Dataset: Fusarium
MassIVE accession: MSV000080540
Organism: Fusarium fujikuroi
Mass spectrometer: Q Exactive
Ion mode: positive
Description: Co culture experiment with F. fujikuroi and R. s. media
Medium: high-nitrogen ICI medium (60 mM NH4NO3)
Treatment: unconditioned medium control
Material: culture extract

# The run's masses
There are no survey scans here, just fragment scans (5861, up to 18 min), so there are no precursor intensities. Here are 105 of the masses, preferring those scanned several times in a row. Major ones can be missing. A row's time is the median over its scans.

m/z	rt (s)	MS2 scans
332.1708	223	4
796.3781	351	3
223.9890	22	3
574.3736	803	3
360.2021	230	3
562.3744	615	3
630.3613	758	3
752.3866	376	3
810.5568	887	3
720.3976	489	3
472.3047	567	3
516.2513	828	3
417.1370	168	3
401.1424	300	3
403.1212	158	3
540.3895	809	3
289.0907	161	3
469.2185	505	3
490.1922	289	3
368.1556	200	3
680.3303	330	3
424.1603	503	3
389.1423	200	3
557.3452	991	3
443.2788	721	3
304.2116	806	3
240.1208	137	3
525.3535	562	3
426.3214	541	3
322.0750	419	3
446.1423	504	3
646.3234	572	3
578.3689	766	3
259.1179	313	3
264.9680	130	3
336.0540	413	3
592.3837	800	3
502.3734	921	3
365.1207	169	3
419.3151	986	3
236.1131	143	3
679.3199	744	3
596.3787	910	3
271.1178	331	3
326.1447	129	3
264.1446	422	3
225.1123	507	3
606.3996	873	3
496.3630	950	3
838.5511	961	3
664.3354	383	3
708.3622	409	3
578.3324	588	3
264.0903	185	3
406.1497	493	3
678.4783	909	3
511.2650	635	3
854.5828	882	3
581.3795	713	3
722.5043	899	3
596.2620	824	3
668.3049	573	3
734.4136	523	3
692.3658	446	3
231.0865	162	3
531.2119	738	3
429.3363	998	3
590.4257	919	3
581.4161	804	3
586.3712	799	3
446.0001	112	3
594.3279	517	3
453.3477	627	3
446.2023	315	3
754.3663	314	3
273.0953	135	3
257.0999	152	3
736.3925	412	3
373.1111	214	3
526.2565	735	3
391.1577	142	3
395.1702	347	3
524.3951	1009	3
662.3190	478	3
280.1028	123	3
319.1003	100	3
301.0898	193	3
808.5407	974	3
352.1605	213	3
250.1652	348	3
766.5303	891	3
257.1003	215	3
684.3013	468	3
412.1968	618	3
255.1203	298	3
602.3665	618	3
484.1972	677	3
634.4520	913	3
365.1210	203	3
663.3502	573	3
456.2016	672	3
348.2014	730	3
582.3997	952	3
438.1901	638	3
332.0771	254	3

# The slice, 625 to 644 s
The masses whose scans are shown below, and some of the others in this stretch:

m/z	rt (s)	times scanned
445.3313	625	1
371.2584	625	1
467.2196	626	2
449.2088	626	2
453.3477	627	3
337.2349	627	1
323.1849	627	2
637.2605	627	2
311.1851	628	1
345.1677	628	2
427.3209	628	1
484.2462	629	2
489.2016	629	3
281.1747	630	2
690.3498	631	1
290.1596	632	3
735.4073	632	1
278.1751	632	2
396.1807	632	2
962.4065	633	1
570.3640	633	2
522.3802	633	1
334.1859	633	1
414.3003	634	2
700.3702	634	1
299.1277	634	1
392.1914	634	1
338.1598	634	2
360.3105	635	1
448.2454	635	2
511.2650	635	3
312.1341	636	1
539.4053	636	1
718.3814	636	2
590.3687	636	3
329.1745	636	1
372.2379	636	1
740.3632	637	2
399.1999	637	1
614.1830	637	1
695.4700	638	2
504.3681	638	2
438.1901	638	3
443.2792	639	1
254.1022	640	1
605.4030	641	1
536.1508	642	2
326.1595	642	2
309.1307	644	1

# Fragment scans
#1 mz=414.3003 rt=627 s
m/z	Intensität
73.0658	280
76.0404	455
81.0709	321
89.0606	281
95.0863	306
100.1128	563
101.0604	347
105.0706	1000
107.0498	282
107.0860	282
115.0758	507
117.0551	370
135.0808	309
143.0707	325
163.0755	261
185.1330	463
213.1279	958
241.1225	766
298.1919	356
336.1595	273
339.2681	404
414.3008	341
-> [M+H-2H2O]+ of C26H43NO5; a weak lead is Glycoursodeoxycholic acid, CC(CCC(=O)NCC(=O)O)C1CCC2C3C(O)CC4CC(O)CCC4(C)C3CCC12C or something close to it.
Peak formulas, by exact mass:
  m/z 73.0658 C4H9O+
  m/z 76.0404 C2H6NO2+
  m/z 81.0709 C6H9+
  m/z 95.0863 C7H11+
  m/z 100.1128 C6H14N+
  m/z 101.0604 C5H9O2+
  m/z 105.0706 C8H9+
  m/z 107.0498 C7H7O+
  m/z 107.0860 C8H11+
  m/z 115.0758 C6H11O2+
  m/z 117.0551 C5H9O3+
  m/z 135.0808 C9H11O+
  m/z 163.0755 C10H11O2+
  m/z 185.1330 C14H17+
  m/z 213.1279 C15H17O+
  m/z 241.1225 C16H17O2+
  m/z 339.2681 C24H35O+ (loss of C2H5NO2)
  m/z 414.3008 precursor

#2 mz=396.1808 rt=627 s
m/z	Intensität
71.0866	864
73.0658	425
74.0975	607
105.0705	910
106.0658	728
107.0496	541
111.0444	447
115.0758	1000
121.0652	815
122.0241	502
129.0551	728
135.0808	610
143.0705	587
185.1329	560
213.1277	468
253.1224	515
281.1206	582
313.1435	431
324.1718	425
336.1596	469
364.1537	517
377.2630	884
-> Likely formula C23H25NO5 ([M+H]+, ion C23H26NO5+). A better scan would help confirm this.
Peak formulas, by exact mass:
  m/z 71.0866 C5H11+
  m/z 73.0658 C4H9O+
  m/z 74.0975 C4H12N+
  m/z 105.0705 C8H9+
  m/z 106.0658 C7H8N+
  m/z 107.0496 C7H7O+
  m/z 111.0444 C6H7O2+
  m/z 115.0758 C6H11O2+
  m/z 121.0652 C8H9O+
  m/z 122.0241 C6H4NO2+
  m/z 129.0551 C6H9O3+
  m/z 135.0808 C9H11O+
  m/z 185.1329 C14H17+
  m/z 213.1277 C15H17O+
  m/z 253.1224 C17H17O2+
  m/z 281.1206 C21H15N+•
  m/z 313.1435 C19H21O4+ (loss of C4H5NO)
  m/z 324.1718 C21H24O3+•
  m/z 336.1596 C21H22NO3+ (loss of C2H4O2)
  m/z 364.1537 C22H22NO4+ (loss of CH4O)

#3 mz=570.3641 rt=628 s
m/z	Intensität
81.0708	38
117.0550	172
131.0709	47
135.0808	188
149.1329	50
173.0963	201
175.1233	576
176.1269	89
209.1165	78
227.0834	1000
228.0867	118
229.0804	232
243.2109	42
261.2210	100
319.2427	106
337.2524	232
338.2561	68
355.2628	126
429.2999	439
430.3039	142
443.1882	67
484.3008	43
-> Small ions: 149.1329 C11H17+, 135.0808 C9H11O+, 117.0550 C5H9O3+.

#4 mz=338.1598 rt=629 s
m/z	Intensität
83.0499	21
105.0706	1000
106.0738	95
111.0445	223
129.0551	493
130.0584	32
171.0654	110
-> Likely formula C17H20O6 ([M+NH4]+, ion C17H24NO6+).
Peak formulas, by exact mass:
  m/z 105.0706 C8H9+
  m/z 111.0445 C6H7O2+
  m/z 129.0551 C6H9O3+
  m/z 171.0654 C8H11O4+

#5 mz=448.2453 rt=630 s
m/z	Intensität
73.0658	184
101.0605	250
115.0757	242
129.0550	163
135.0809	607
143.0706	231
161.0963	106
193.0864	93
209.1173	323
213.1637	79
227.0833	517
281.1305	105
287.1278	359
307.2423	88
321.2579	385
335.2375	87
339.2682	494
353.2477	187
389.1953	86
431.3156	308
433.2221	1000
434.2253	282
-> Small ions: 135.0809 C9H11O+, 129.0550 C6H9O3+, 115.0757 C6H11O2+, 101.0605 C5H9O2+. Formula candidates: C21H39NO7P+ 0.20.

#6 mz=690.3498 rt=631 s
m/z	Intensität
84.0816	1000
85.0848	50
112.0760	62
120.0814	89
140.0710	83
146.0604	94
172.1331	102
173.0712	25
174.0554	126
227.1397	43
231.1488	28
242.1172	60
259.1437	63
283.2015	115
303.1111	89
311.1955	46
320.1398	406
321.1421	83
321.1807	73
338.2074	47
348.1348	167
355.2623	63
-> Tentative composition C37H48N5O8+.
Peak formulas, by exact mass:
  m/z 84.0816 C5H10N+
  m/z 112.0760 C6H10NO+
  m/z 120.0814 C8H10N+
  m/z 140.0710 C7H10NO2+
  m/z 146.0604 C9H8NO+
  m/z 172.1331 C9H18NO2+
  m/z 174.0554 C10H8NO2+
  m/z 227.1397 C11H19N2O3+
  m/z 242.1172 C15H16NO2+
  m/z 283.2015 C15H27N2O3+
  m/z 320.1398 C19H18N3O2+
  m/z 321.1807 C17H25N2O4+
  m/z 338.2074 C17H28N3O4+
  m/z 348.1348 C20H18N3O3+

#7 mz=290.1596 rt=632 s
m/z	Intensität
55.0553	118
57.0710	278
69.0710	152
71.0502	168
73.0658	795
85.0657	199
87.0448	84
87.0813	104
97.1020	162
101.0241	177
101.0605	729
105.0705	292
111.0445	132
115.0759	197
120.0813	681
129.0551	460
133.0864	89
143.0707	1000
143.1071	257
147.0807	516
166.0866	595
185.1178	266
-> Tentative composition C13H24NO6+.
Peak formulas, by exact mass:
  m/z 55.0553 C4H7+
  m/z 57.0710 C4H9+
  m/z 69.0710 C5H9+
  m/z 71.0502 C4H7O+
  m/z 73.0658 C4H9O+
  m/z 85.0657 C5H9O+
  m/z 87.0448 C4H7O2+
  m/z 87.0813 C5H11O+
  m/z 97.1020 C7H13+
  m/z 101.0241 C4H5O3+
  m/z 101.0605 C5H9O2+
  m/z 105.0705 C8H9+
  m/z 111.0445 C6H7O2+
  m/z 115.0759 C6H11O2+
  m/z 129.0551 C6H9O3+
  m/z 133.0864 C6H13O3+
  m/z 143.1071 C8H15O2+
  m/z 147.0807 C10H11O+
  m/z 185.1178 C10H17O3+

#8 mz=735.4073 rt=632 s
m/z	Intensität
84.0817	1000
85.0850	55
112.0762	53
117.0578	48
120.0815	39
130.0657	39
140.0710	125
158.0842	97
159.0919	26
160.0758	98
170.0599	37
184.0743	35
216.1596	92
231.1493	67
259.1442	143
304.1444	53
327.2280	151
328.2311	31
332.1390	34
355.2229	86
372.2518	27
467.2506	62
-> Small ions: 140.0710 C7H10NO2+, 112.0762 C6H10NO+, 84.0817 C5H10N+.

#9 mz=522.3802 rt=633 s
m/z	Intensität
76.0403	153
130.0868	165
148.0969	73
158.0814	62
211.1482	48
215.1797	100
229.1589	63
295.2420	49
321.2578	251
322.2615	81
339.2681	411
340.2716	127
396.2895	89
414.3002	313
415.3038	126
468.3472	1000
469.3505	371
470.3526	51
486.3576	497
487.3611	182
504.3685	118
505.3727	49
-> Likely formula C30H51NO6 ([M+H]+, ion C30H52NO6+). Likely class: Steroids and steroid derivatives.
Peak formulas, by exact mass:
  m/z 76.0403 C2H6NO2+
  m/z 130.0868 C6H12NO2+
  m/z 148.0969 C6H14NO3+
  m/z 158.0814 C7H12NO3+
  m/z 211.1482 C16H19+
  m/z 215.1797 C16H23+
  m/z 229.1589 C16H21O+
  m/z 468.3472 C30H46NO3+ (loss of 3 H2O)
  m/z 486.3576 C30H48NO4+ (loss of 2 H2O)
  m/z 504.3685 C30H50NO5+ (loss of H2O)

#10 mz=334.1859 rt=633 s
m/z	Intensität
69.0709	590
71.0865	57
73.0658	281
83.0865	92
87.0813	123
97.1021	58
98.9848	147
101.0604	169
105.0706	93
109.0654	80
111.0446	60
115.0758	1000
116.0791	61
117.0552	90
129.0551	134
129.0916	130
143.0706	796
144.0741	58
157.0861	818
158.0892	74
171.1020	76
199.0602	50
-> Likely formula C15H24O7 ([M+NH4]+, ion C15H28NO7+).
Peak formulas, by exact mass:
  m/z 69.0709 C5H9+
  m/z 71.0865 C5H11+
  m/z 73.0658 C4H9O+
  m/z 83.0865 C6H11+
  m/z 87.0813 C5H11O+
  m/z 97.1021 C7H13+
  m/z 101.0604 C5H9O2+
  m/z 105.0706 C8H9+
  m/z 109.0654 C7H9O+
  m/z 111.0446 C6H7O2+
  m/z 115.0758 C6H11O2+
  m/z 117.0552 C5H9O3+
  m/z 129.0551 C6H9O3+
  m/z 129.0916 C7H13O2+
  m/z 157.0861 C8H13O3+
  m/z 171.1020 C9H15O3+

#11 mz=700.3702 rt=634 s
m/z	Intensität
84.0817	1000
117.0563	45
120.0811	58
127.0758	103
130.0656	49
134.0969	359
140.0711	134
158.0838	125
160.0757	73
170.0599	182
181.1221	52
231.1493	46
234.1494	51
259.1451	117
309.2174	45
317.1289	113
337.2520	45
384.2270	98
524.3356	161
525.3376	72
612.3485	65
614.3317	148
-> Likely formula C39H49N5O7 ([M+H]+, ion C39H50N5O7+). Likely class: Carboxylic acids and derivatives.
Peak formulas, by exact mass:
  m/z 84.0817 C5H10N+
  m/z 120.0811 C8H10N+
  m/z 127.0758 C7H11O2+
  m/z 130.0656 C9H8N+
  m/z 134.0969 C9H12N+
  m/z 140.0711 C7H10NO2+
  m/z 158.0838 C10H10N2+•
  m/z 160.0757 C10H10NO+
  m/z 170.0599 C11H8NO+
  m/z 181.1221 C11H17O2+
  m/z 231.1493 C14H19N2O+
  m/z 234.1494 C14H20NO2+
  m/z 259.1451 C15H19N2O2+
  m/z 309.2174 C17H29N2O3+
  m/z 317.1289 C20H17N2O2+

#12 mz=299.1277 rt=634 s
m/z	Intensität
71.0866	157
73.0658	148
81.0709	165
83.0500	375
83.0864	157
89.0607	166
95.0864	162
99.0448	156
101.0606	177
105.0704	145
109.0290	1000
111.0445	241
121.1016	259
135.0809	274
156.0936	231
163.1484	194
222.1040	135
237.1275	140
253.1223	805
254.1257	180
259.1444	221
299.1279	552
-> Likely formula C18H18O4 ([M+H]+, ion C18H19O4+).
Peak formulas, by exact mass:
  m/z 71.0866 C5H11+
  m/z 73.0658 C4H9O+
  m/z 81.0709 C6H9+
  m/z 83.0500 C5H7O+
  m/z 83.0864 C6H11+
  m/z 95.0864 C7H11+
  m/z 99.0448 C5H7O2+
  m/z 101.0606 C5H9O2+
  m/z 105.0704 C8H9+
  m/z 109.0290 C6H5O2+
  m/z 111.0445 C6H7O2+
  m/z 121.1016 C9H13+
  m/z 135.0809 C9H11O+
  m/z 156.0936 C12H12+•
  m/z 222.1040 C16H14O+•
  m/z 237.1275 C17H17O+ (loss of CH2O3)
  m/z 253.1223 C17H17O2+ (loss of CH2O2)
  m/z 299.1279 precursor

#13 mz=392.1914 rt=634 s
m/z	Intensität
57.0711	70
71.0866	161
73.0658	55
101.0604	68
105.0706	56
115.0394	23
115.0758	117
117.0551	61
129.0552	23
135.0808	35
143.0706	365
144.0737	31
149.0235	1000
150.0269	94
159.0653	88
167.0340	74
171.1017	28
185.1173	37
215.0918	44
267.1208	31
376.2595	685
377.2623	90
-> Likely formula C17H26O9 ([M+NH4]+, ion C17H30NO9+).
Peak formulas, by exact mass:
  m/z 71.0866 C5H11+
  m/z 73.0658 C4H9O+
  m/z 101.0604 C5H9O2+
  m/z 105.0706 C8H9+
  m/z 115.0758 C6H11O2+
  m/z 117.0551 C5H9O3+
  m/z 149.0235 C8H5O3+
  m/z 159.0653 C7H11O4+
  m/z 167.0340 C8H7O4+
  m/z 215.0918 C10H15O5+

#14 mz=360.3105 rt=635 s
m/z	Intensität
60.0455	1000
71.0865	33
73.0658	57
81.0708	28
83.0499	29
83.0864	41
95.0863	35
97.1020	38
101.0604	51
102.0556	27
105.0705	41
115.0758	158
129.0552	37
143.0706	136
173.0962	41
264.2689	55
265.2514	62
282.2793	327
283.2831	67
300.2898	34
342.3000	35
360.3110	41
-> Likely the lipid Cer 20:0;O3 (C20H41NO4, [M+H]+).
Peak formulas, by exact mass:
  m/z 60.0455 C2H6NO+
  m/z 73.0658 C4H9O+
  m/z 83.0864 C6H11+
  m/z 101.0604 C5H9O2+
  m/z 105.0705 C8H9+
  m/z 115.0758 C6H11O2+
  m/z 264.2689 C18H34N+
  m/z 282.2793 C18H36NO+ (loss of C2H6O3)
  m/z 360.3110 precursor

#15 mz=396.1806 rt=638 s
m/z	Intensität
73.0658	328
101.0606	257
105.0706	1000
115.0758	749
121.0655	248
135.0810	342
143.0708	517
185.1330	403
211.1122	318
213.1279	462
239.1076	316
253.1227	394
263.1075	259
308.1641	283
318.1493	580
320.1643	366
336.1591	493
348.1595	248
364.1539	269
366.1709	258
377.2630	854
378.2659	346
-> Tentative composition C23H26NO5+.
Peak formulas, by exact mass:
  m/z 73.0658 C4H9O+
  m/z 101.0606 C5H9O2+
  m/z 105.0706 C8H9+
  m/z 115.0758 C6H11O2+
  m/z 121.0655 C8H9O+
  m/z 135.0810 C9H11O+
  m/z 185.1330 C14H17+
  m/z 211.1122 C15H15O+
  m/z 213.1279 C15H17O+
  m/z 239.1076 C16H15O2+
  m/z 253.1227 C17H17O2+
  m/z 263.1075 C18H15O2+
  m/z 308.1641 C20H22NO2+ (loss of C3H4O3)
  m/z 318.1493 C21H20NO2+ (loss of C2H6O3)
  m/z 320.1643 C21H22NO2+ (loss of C2H4O3)
  m/z 336.1591 C21H22NO3+ (loss of C2H4O2)
  m/z 348.1595 C22H22NO3+ (loss of CH4O2)
  m/z 364.1539 C22H22NO4+ (loss of CH4O)
  m/z 366.1709 C22H24NO4+ (loss of CH2O)

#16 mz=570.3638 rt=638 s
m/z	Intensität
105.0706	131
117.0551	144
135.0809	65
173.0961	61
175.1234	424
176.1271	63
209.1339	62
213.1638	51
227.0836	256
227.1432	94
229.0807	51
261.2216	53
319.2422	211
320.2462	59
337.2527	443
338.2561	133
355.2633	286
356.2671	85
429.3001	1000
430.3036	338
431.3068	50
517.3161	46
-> Small ions: 135.0809 C9H11O+, 117.0551 C5H9O3+, 105.0706 C8H9+.

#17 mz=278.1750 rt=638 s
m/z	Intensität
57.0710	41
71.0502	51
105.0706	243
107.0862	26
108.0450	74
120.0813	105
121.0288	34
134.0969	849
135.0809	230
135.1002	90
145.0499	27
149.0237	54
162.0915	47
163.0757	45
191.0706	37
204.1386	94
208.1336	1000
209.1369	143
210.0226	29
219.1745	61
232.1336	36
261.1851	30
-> Likely formula C16H23NO3 ([M+H]+, ion C16H24NO3+).
Peak formulas, by exact mass:
  m/z 57.0710 C4H9+
  m/z 71.0502 C4H7O+
  m/z 105.0706 C8H9+
  m/z 108.0450 C6H6NO+
  m/z 120.0813 C8H10N+
  m/z 134.0969 C9H12N+
  m/z 135.0809 C9H11O+
  m/z 149.0237 C8H5O3+
  m/z 162.0915 C10H12NO+
  m/z 163.0757 C10H11O2+
  m/z 204.1386 C13H18NO+ (loss of C3H6O2)
  m/z 208.1336 C12H18NO2+ (loss of C4H6O)
  m/z 219.1745 C15H23O+ (loss of CHNO2)

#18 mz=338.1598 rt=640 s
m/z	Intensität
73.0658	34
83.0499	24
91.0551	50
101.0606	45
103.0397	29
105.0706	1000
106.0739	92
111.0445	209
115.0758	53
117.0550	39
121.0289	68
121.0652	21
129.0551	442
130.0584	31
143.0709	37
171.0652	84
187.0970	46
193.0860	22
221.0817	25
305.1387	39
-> Likely formula C17H20O6 ([M+NH4]+, ion C17H24NO6+).
Peak formulas, by exact mass:
  m/z 91.0551 C7H7+
  m/z 101.0606 C5H9O2+
  m/z 105.0706 C8H9+
  m/z 111.0445 C6H7O2+
  m/z 115.0758 C6H11O2+
  m/z 121.0289 C7H5O2+
  m/z 129.0551 C6H9O3+
  m/z 171.0652 C8H11O4+
  m/z 187.0970 C9H15O4+

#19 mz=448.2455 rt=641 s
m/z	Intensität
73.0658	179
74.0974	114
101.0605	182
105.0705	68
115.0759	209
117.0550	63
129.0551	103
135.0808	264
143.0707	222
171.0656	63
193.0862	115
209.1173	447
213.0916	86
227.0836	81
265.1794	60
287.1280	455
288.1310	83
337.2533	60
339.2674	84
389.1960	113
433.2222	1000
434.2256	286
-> Small ions: 135.0808 C9H11O+, 129.0551 C6H9O3+, 117.0550 C5H9O3+, 115.0759 C6H11O2+, 105.0705 C8H9+, 101.0605 C5H9O2+, 74.0974 C4H12N+. Formula candidates: C21H39NO7P+ 0.19.

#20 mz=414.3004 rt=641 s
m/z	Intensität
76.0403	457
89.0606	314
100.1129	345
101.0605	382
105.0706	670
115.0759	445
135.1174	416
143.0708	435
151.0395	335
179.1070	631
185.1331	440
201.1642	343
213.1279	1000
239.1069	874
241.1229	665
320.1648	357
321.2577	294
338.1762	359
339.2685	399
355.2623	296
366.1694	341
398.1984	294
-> [M+H-2H2O]+ of C26H43NO5; a weak lead is Glycoursodeoxycholic acid, CC(CCC(=O)NCC(=O)O)C1CCC2C3C(O)CC4CC(O)CCC4(C)C3CCC12C or something close to it.
Peak formulas, by exact mass:
  m/z 76.0403 C2H6NO2+
  m/z 100.1129 C6H14N+
  m/z 101.0605 C5H9O2+
  m/z 105.0706 C8H9+
  m/z 115.0759 C6H11O2+
  m/z 135.1174 C10H15+
  m/z 151.0395 C8H7O3+
  m/z 179.1070 C11H15O2+
  m/z 185.1331 C14H17+
  m/z 201.1642 C15H21+
  m/z 213.1279 C15H17O+
  m/z 241.1229 C16H17O2+
  m/z 321.2577 C24H33+ (loss of C2H7NO3)
  m/z 339.2685 C24H35O+ (loss of C2H5NO2)

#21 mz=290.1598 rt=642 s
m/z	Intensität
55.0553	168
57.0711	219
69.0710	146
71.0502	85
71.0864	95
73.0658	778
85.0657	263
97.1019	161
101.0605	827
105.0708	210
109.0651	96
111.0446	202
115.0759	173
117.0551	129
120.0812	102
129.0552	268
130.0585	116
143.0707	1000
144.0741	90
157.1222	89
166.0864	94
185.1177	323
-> Likely formula C13H20O6 ([M+NH4]+, ion C13H24NO6+).
Peak formulas, by exact mass:
  m/z 55.0553 C4H7+
  m/z 69.0710 C5H9+
  m/z 71.0502 C4H7O+
  m/z 71.0864 C5H11+
  m/z 73.0658 C4H9O+
  m/z 85.0657 C5H9O+
  m/z 97.1019 C7H13+
  m/z 101.0605 C5H9O2+
  m/z 105.0708 C8H9+
  m/z 109.0651 C7H9O+
  m/z 111.0446 C6H7O2+
  m/z 115.0759 C6H11O2+
  m/z 117.0551 C5H9O3+
  m/z 129.0552 C6H9O3+
  m/z 157.1222 C9H17O2+
  m/z 185.1177 C10H17O3+

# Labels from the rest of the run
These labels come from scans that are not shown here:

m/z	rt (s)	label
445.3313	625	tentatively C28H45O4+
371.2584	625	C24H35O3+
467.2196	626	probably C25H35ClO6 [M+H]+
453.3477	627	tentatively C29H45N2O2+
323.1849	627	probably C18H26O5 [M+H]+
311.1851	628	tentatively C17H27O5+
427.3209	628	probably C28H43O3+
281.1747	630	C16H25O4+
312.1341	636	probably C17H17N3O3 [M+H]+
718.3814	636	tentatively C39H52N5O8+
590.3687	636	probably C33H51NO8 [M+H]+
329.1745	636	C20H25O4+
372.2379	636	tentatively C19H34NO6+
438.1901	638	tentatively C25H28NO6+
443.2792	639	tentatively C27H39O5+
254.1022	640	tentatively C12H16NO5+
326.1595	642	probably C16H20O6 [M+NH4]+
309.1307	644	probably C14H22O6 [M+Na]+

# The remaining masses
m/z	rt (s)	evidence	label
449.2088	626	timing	probably [M+H-H2O]+ of the molecule that gives 467.2196 (C25H35ClO6)
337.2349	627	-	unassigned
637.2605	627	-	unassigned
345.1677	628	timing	probably [M+Na]+ of the molecule that gives 323.1849 (C18H26O5)
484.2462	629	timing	probably [M+NH4]+ of the molecule that gives 467.2196 (C25H35ClO6)
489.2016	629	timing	probably [M+Na]+ of the molecule that gives 467.2196 (C25H35ClO6)
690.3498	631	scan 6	tentatively C37H48N5O8+
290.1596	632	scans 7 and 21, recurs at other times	probably C13H20O6 [M+NH4]+ (perhaps background, or a peak's tail)
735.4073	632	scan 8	unassigned
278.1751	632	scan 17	probably C16H23NO3 [M+H]+
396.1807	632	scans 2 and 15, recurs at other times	probably C23H25NO5 [M+H]+ (perhaps background, or a peak's tail)
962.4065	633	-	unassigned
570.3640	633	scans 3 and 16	unassigned
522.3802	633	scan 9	probably C30H51NO6 [M+H]+
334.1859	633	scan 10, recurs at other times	probably C15H24O7 [M+NH4]+ (perhaps background, or a peak's tail)
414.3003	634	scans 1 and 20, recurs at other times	tentatively Glycoursodeoxycholic acid or an isomer, C26H43NO5 [M+H-2H2O]+ (perhaps background, or a peak's tail)
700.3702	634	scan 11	probably C39H49N5O7 [M+H]+
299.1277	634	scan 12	probably C18H18O4 [M+H]+
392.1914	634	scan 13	probably C17H26O9 [M+NH4]+
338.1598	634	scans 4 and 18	probably C17H20O6 [M+NH4]+
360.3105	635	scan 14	likely Cer 20:0;O3, C20H41NO4 [M+H]+
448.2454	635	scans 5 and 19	unassigned
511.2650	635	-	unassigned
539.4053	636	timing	probably [M+NH4]+ of the molecule that gives 522.3802 (C30H51NO6)
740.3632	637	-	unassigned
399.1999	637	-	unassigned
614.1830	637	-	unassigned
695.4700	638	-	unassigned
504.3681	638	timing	probably [M+H-H2O]+ of the molecule that gives 522.3802 (C30H51NO6)
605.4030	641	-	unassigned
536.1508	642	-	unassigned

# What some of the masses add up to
- At 626 s, 4 masses probably come from one molecule, C25H35ClO6: 467.2196 [M+H]+, 489.2016 [M+Na]+, 484.2462 [M+NH4]+ and 449.2088 [M+H-H2O]+.
- At 627 s, 2 masses probably come from one molecule, C18H26O5: 323.1849 [M+H]+ and 345.1677 [M+Na]+.
- At 633 s, 3 masses probably come from one molecule, C30H51NO6: 522.3802 [M+H]+, 539.4053 [M+NH4]+ and 504.3681 [M+H-H2O]+.